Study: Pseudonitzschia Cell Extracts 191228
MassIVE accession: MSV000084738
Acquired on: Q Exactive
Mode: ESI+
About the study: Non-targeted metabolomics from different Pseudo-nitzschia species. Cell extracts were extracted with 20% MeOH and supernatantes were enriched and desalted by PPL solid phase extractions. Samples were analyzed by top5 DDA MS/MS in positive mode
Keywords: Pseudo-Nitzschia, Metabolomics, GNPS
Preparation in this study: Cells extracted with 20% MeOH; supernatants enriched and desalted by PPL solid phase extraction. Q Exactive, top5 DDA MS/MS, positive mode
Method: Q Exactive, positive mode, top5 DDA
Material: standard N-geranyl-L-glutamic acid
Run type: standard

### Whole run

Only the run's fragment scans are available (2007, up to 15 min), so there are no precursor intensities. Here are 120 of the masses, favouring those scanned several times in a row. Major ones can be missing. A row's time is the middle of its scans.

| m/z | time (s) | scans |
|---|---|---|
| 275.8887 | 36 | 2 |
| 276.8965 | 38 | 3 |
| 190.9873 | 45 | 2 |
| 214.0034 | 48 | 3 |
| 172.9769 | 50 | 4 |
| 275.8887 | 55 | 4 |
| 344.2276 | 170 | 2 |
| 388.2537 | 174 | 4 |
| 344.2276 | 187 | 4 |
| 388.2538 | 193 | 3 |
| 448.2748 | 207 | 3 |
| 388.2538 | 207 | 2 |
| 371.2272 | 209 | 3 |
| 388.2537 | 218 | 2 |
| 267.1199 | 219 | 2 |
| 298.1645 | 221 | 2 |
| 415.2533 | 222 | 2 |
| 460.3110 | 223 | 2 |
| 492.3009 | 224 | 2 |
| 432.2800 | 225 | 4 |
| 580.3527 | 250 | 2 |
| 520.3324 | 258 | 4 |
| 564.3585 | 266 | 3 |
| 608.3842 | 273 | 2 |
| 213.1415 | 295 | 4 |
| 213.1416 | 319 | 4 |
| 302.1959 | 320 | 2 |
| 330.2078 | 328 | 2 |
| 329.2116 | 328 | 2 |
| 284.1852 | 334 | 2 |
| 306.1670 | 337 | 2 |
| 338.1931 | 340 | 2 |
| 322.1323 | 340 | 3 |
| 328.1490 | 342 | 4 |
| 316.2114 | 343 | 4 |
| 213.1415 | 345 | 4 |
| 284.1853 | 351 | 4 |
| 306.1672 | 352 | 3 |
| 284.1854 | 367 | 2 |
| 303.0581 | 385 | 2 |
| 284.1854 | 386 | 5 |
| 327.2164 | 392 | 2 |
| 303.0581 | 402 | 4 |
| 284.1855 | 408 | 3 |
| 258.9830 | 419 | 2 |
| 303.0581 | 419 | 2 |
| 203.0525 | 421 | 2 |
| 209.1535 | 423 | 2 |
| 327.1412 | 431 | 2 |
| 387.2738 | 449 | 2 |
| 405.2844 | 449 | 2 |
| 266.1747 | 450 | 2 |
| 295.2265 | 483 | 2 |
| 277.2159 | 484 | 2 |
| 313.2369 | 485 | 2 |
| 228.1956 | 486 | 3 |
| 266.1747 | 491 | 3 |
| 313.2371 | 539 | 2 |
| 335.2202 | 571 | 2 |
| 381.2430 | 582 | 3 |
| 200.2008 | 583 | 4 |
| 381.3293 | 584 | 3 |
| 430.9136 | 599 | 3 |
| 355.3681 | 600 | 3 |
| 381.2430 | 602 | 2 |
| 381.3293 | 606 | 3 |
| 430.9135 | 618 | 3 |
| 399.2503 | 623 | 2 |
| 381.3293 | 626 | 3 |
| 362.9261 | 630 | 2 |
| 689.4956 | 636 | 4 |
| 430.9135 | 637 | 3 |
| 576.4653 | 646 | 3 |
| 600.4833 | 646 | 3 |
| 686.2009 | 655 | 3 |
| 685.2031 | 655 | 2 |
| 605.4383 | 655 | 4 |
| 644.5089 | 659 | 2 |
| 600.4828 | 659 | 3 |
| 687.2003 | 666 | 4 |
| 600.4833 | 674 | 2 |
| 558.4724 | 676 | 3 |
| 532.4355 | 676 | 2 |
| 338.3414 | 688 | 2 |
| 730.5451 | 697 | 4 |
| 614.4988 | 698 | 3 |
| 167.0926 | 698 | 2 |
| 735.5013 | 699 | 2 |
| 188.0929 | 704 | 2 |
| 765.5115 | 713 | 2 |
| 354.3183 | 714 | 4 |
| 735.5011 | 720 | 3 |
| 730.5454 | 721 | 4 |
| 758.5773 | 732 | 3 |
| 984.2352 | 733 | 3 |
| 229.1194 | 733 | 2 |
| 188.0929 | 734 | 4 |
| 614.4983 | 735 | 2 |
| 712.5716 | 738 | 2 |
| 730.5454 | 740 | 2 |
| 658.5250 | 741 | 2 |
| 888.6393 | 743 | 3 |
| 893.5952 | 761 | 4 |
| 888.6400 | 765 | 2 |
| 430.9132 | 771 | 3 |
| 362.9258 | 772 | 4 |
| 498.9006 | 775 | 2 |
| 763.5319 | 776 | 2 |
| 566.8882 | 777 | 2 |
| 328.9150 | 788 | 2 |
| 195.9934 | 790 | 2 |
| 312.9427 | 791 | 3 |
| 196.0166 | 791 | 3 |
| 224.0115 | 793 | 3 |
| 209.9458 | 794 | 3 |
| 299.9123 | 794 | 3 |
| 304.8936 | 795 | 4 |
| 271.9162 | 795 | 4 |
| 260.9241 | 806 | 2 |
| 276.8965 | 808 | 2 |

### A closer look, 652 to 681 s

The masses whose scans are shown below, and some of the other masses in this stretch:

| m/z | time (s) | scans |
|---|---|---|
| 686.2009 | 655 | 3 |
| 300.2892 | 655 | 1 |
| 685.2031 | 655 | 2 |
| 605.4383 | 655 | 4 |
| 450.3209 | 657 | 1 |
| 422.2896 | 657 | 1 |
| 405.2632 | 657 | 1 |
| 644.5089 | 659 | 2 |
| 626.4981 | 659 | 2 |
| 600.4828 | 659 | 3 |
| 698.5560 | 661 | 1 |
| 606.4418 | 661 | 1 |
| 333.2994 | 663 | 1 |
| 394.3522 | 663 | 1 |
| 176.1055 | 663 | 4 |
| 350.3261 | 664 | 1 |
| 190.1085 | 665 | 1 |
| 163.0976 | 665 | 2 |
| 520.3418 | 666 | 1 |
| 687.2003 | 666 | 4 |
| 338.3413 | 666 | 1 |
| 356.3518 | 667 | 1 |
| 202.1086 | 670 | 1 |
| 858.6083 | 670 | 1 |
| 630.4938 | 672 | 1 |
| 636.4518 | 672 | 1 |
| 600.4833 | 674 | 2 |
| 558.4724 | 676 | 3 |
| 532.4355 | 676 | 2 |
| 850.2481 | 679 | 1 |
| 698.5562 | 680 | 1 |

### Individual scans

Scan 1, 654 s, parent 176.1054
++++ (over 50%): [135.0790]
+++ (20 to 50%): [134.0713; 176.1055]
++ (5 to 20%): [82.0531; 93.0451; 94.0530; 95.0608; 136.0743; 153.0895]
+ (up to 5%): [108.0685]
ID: Unassigned.

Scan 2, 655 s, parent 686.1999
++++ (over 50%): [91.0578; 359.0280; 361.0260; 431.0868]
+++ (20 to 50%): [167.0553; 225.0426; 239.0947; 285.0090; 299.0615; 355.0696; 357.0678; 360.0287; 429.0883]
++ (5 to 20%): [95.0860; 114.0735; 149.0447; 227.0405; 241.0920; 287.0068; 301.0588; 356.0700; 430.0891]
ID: Unassigned.

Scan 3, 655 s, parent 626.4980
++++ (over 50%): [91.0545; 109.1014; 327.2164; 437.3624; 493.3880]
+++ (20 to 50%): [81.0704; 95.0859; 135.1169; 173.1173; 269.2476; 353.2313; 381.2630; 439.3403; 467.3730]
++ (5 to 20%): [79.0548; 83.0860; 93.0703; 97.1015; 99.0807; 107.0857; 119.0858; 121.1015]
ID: Assigned product ions: 437.3624 C27H49O4+, 327.2164 C18H31O5+, 109.1014 C8H13+, 95.0859 C7H11+, 91.0545 C7H7+, 81.0704 C6H9+. Best ion formula, uncertain: C36H68NO7+.

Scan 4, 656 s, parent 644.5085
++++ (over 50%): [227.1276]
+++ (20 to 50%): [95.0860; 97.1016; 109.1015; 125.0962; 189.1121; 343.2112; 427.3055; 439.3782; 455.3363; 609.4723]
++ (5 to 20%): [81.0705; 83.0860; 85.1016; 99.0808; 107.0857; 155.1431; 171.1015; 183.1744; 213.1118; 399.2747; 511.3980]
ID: Ranked ion formulas (unconfirmed): C36H70NO8+, score 0.85. Neutral losses: H2O + NH3 to 609.4723.

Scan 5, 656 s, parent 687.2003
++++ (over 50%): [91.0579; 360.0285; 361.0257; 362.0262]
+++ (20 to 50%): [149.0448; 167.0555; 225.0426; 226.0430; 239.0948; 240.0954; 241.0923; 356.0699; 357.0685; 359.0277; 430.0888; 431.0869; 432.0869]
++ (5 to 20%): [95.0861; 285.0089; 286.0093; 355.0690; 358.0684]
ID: Unknown.

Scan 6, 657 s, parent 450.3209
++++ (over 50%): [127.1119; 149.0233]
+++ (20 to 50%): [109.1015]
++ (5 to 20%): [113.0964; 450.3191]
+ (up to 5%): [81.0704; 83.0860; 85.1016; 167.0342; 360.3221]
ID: Assigned ions: 149.0233 C8H5O3+, 127.1119 C8H15O+. Best ion formula, uncertain: C26H44NO5+.

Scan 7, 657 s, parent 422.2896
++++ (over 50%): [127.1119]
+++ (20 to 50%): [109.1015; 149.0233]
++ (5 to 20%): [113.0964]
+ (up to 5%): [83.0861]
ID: Best ion formula, uncertain: C24H40NO5+.

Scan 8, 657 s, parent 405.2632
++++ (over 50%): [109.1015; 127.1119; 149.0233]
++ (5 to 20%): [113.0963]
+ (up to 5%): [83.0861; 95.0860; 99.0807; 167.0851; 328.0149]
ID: Assigned ions: 149.0233 C8H5O3+, 127.1119 C8H15O+. Likely formula C24H36O5 ([M+H]+, ion C24H37O5+).

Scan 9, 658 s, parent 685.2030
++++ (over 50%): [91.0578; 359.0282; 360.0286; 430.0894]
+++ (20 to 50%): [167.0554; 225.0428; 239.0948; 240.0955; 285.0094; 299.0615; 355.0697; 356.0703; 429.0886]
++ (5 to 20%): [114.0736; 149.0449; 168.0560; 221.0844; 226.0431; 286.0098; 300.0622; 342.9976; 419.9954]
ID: No confident match or formula.

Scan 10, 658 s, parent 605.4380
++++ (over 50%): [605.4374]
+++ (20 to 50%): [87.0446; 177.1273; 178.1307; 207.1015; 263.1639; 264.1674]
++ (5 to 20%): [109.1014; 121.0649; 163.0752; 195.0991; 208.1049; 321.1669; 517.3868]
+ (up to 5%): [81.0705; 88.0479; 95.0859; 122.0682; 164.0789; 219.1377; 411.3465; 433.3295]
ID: Best ion formula, uncertain: C34H62NaO7+.

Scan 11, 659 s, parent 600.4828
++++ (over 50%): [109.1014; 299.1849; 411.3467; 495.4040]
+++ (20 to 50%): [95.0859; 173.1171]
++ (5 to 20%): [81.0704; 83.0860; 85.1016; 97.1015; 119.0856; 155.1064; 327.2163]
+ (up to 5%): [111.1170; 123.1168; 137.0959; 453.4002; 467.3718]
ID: Best ion formula, uncertain: C34H66NO7+.

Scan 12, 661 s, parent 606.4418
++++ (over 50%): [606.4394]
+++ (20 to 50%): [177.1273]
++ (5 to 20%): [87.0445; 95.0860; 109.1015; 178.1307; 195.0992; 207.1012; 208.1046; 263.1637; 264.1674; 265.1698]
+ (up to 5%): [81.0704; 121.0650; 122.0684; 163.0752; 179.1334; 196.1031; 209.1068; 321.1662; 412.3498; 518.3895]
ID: Unknown.

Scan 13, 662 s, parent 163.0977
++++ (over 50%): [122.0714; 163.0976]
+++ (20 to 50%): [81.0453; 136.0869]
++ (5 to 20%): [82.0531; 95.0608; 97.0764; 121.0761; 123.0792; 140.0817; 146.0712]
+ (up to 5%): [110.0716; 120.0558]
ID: Fragment formulas: 136.0869 C7H10N3+, 122.0714 C6H8N3+, 95.0608 C5H7N2+, 81.0453 C4H5N2+. The ion is C8H11N4+.

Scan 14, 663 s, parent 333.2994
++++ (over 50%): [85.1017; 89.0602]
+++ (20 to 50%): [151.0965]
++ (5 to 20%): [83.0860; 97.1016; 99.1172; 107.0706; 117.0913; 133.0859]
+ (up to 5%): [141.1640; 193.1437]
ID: Assigned product ions: 151.0965 C6H15O4+, 85.1017 C6H13+. The ion is C19H41O4+.

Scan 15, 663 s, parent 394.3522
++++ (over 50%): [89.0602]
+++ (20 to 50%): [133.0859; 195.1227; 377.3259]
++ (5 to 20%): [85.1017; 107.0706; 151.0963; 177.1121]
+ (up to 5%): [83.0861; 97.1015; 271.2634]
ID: Assigned product ions: 377.3259 C21H45O5+, 195.1227 C8H19O5+. Likely formula C21H44O5 ([M+NH4]+, ion C21H48NO5+).
Candidates for C21H44O5 [M+NH4]+, with the chance of each:
- 13% 2-[2-[2-(2-tridecoxyethoxy)ethoxy]ethoxy]ethanol, CCCCCCCCCCCCCOCCOCCOCCOCCO
- 6% 2-[2-[2-(2-tridecan-7-yloxyethoxy)ethoxy]ethoxy]ethanol, CCCCCCC(CCCCCC)OCCOCCOCCOCCO
- 4% CCCCCCCCCCCC(C)OCCOCCOCCOCCO (in silico)
- 77% not listed

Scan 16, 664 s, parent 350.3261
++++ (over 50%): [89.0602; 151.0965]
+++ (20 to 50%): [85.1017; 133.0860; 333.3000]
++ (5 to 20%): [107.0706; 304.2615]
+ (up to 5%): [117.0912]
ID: Fragment formulas: 333.3000 C19H41O4+, 151.0965 C6H15O4+, 85.1017 C6H13+. [M+NH4]+ of C19H40O4; a weak lead is 2-[2-(2-tridecoxyethoxy)ethoxy]ethanol, CCCCCCCCCCCCCOCCOCCOCCO or something close to it.

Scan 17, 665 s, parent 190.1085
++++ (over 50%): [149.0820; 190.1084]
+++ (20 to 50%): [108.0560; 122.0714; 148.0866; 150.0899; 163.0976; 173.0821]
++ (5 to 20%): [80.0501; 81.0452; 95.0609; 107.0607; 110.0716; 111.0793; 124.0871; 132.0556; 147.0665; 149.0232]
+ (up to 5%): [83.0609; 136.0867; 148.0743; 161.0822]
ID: Assigned ions: 163.0976 C8H11N4+, 149.0820 C7H9N4+. The ion is C9H12N5+.

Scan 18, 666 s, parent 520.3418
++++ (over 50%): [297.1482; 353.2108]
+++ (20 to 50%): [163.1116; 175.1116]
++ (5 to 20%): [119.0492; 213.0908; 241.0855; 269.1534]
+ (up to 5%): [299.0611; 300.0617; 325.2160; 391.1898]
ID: Likely formula C33H42O4 ([M+NH4]+, ion C33H46NO4+).

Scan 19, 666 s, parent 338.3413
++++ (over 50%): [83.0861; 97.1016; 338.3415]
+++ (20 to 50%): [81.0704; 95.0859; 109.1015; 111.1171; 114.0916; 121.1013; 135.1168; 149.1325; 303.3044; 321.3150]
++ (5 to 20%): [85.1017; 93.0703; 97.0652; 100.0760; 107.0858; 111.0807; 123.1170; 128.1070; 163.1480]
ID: Fragment formulas: 321.3150 C22H41O+, 97.1016 C7H13+, 95.0859 C7H11+, 83.0861 C6H11+. The ion is C22H44NO+.

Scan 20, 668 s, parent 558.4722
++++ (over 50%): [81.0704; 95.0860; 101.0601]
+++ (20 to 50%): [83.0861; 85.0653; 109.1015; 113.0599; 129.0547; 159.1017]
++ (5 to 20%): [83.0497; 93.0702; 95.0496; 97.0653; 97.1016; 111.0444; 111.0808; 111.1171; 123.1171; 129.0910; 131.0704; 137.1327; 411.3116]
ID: Best ion formula, uncertain: C32H64NO6+.

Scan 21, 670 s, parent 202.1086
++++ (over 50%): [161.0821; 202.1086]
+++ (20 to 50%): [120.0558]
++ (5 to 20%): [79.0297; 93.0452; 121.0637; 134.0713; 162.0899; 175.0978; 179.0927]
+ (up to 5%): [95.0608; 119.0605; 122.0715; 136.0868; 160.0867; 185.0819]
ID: Fragments: 161.0821 C8H9N4+, 120.0558 C6H6N3+. The ion is C10H12N5+.

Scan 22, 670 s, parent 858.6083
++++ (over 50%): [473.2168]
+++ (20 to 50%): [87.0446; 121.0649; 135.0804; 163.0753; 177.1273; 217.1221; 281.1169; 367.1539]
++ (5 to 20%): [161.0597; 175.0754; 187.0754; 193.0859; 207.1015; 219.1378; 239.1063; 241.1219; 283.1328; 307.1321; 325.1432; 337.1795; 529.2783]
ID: Unassigned.

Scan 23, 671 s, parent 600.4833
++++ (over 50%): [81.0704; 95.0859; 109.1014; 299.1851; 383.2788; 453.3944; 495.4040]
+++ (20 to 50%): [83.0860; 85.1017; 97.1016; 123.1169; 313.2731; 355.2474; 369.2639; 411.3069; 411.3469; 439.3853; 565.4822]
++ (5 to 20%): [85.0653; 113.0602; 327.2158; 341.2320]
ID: Best ion formula, uncertain: C34H66NO7+.

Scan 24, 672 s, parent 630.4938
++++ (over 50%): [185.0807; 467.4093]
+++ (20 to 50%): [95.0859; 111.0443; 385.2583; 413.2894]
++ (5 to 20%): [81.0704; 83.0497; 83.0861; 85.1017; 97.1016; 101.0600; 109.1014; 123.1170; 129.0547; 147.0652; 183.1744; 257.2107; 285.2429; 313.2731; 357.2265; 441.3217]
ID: Best ion formula, uncertain: C35H68NO8+.

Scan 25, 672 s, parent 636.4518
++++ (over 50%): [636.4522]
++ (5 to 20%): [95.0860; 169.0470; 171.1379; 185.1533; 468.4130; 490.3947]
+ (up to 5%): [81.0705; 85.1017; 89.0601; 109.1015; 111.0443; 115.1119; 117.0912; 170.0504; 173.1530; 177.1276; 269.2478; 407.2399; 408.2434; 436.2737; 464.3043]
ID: Neutral losses: C6H10O4 to 490.3947.

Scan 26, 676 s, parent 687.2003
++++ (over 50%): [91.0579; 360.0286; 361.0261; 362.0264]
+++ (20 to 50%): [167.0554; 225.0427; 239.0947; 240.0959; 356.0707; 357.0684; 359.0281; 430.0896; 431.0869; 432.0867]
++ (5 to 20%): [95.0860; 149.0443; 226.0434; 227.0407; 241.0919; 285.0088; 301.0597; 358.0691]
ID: Unassigned.

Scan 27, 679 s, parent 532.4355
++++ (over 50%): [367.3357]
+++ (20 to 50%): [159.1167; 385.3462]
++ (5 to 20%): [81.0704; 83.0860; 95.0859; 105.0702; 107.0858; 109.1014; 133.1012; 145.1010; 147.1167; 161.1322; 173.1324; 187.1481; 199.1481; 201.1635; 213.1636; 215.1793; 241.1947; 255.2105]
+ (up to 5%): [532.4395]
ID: The ion is C33H58NO4+.

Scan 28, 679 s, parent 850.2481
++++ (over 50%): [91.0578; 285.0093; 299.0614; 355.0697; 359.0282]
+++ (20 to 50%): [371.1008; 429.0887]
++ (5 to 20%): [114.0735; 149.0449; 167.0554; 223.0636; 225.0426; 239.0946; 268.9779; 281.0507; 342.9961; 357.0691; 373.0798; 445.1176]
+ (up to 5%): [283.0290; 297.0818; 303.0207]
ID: Likely siloxane background ion.

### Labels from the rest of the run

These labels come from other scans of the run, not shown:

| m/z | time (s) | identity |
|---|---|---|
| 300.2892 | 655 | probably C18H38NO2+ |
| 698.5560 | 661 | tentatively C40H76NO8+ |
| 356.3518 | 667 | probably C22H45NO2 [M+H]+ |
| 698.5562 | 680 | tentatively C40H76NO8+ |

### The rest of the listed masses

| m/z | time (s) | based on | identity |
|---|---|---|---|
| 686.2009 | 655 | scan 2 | unknown |
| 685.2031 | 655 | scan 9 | unknown |
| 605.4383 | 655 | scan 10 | tentatively C34H62NaO7+ |
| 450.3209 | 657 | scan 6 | tentatively C26H44NO5+ |
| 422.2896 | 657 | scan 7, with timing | probably [M+NH4]+ of the molecule that gives 405.2632 (C24H36O5) |
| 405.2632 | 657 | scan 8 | probably C24H36O5 [M+H]+ |
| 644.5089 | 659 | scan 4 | unknown |
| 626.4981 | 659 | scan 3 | tentatively C36H68NO7+ |
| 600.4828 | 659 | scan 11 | tentatively C34H66NO7+ |
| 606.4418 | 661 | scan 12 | unknown |
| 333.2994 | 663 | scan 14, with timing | probably [M+H]+ of the molecule that gives 350.3261 (tentatively 2-[2-(2-tridecoxyethoxy)ethoxy]ethanol or an isomer), usually a lab contaminant |
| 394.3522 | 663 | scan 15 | probably C21H44O5 [M+NH4]+ |
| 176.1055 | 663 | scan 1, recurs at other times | unknown (perhaps background, or a peak's tail) |
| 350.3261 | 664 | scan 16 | tentatively 2-[2-(2-tridecoxyethoxy)ethoxy]ethanol or an isomer, C19H40O4 [M+NH4]+, usually a lab contaminant |
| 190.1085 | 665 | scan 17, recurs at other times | C9H12N5+ (perhaps background, or a peak's tail) |
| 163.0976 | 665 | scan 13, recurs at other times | C8H11N4+ (perhaps background, or a peak's tail) |
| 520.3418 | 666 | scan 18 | probably C33H42O4 [M+NH4]+ |
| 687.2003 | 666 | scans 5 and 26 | unknown |
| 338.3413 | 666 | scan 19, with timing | probably [M+H-H2O]+ of the molecule that gives 356.3518 (C22H45NO2) |
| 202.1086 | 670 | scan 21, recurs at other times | C10H12N5+ (perhaps background, or a peak's tail) |
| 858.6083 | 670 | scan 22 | unknown |
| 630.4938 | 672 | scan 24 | tentatively C35H68NO8+ |
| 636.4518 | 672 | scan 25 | unknown |
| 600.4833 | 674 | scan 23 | tentatively C34H66NO7+ |
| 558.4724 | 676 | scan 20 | tentatively C32H64NO6+ |
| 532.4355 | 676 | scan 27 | C33H58NO4+ |
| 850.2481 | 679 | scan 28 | probably a siloxane background ion |

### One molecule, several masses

- At 657 s, 2 masses probably come from one molecule, C24H36O5: 405.2632 [M+H]+ and 422.2896 [M+NH4]+.
- At 664 s, 2 masses probably come from one molecule, tentatively 2-[2-(2-tridecoxyethoxy)ethoxy]ethanol or an isomer (C19H40O4), usually a lab contaminant: 350.3261 [M+NH4]+ and 333.2994 [M+H]+.
- At 667 s, 2 masses probably come from one molecule, C22H45NO2: 356.3518 [M+H]+ and 338.3413 [M+H-H2O]+.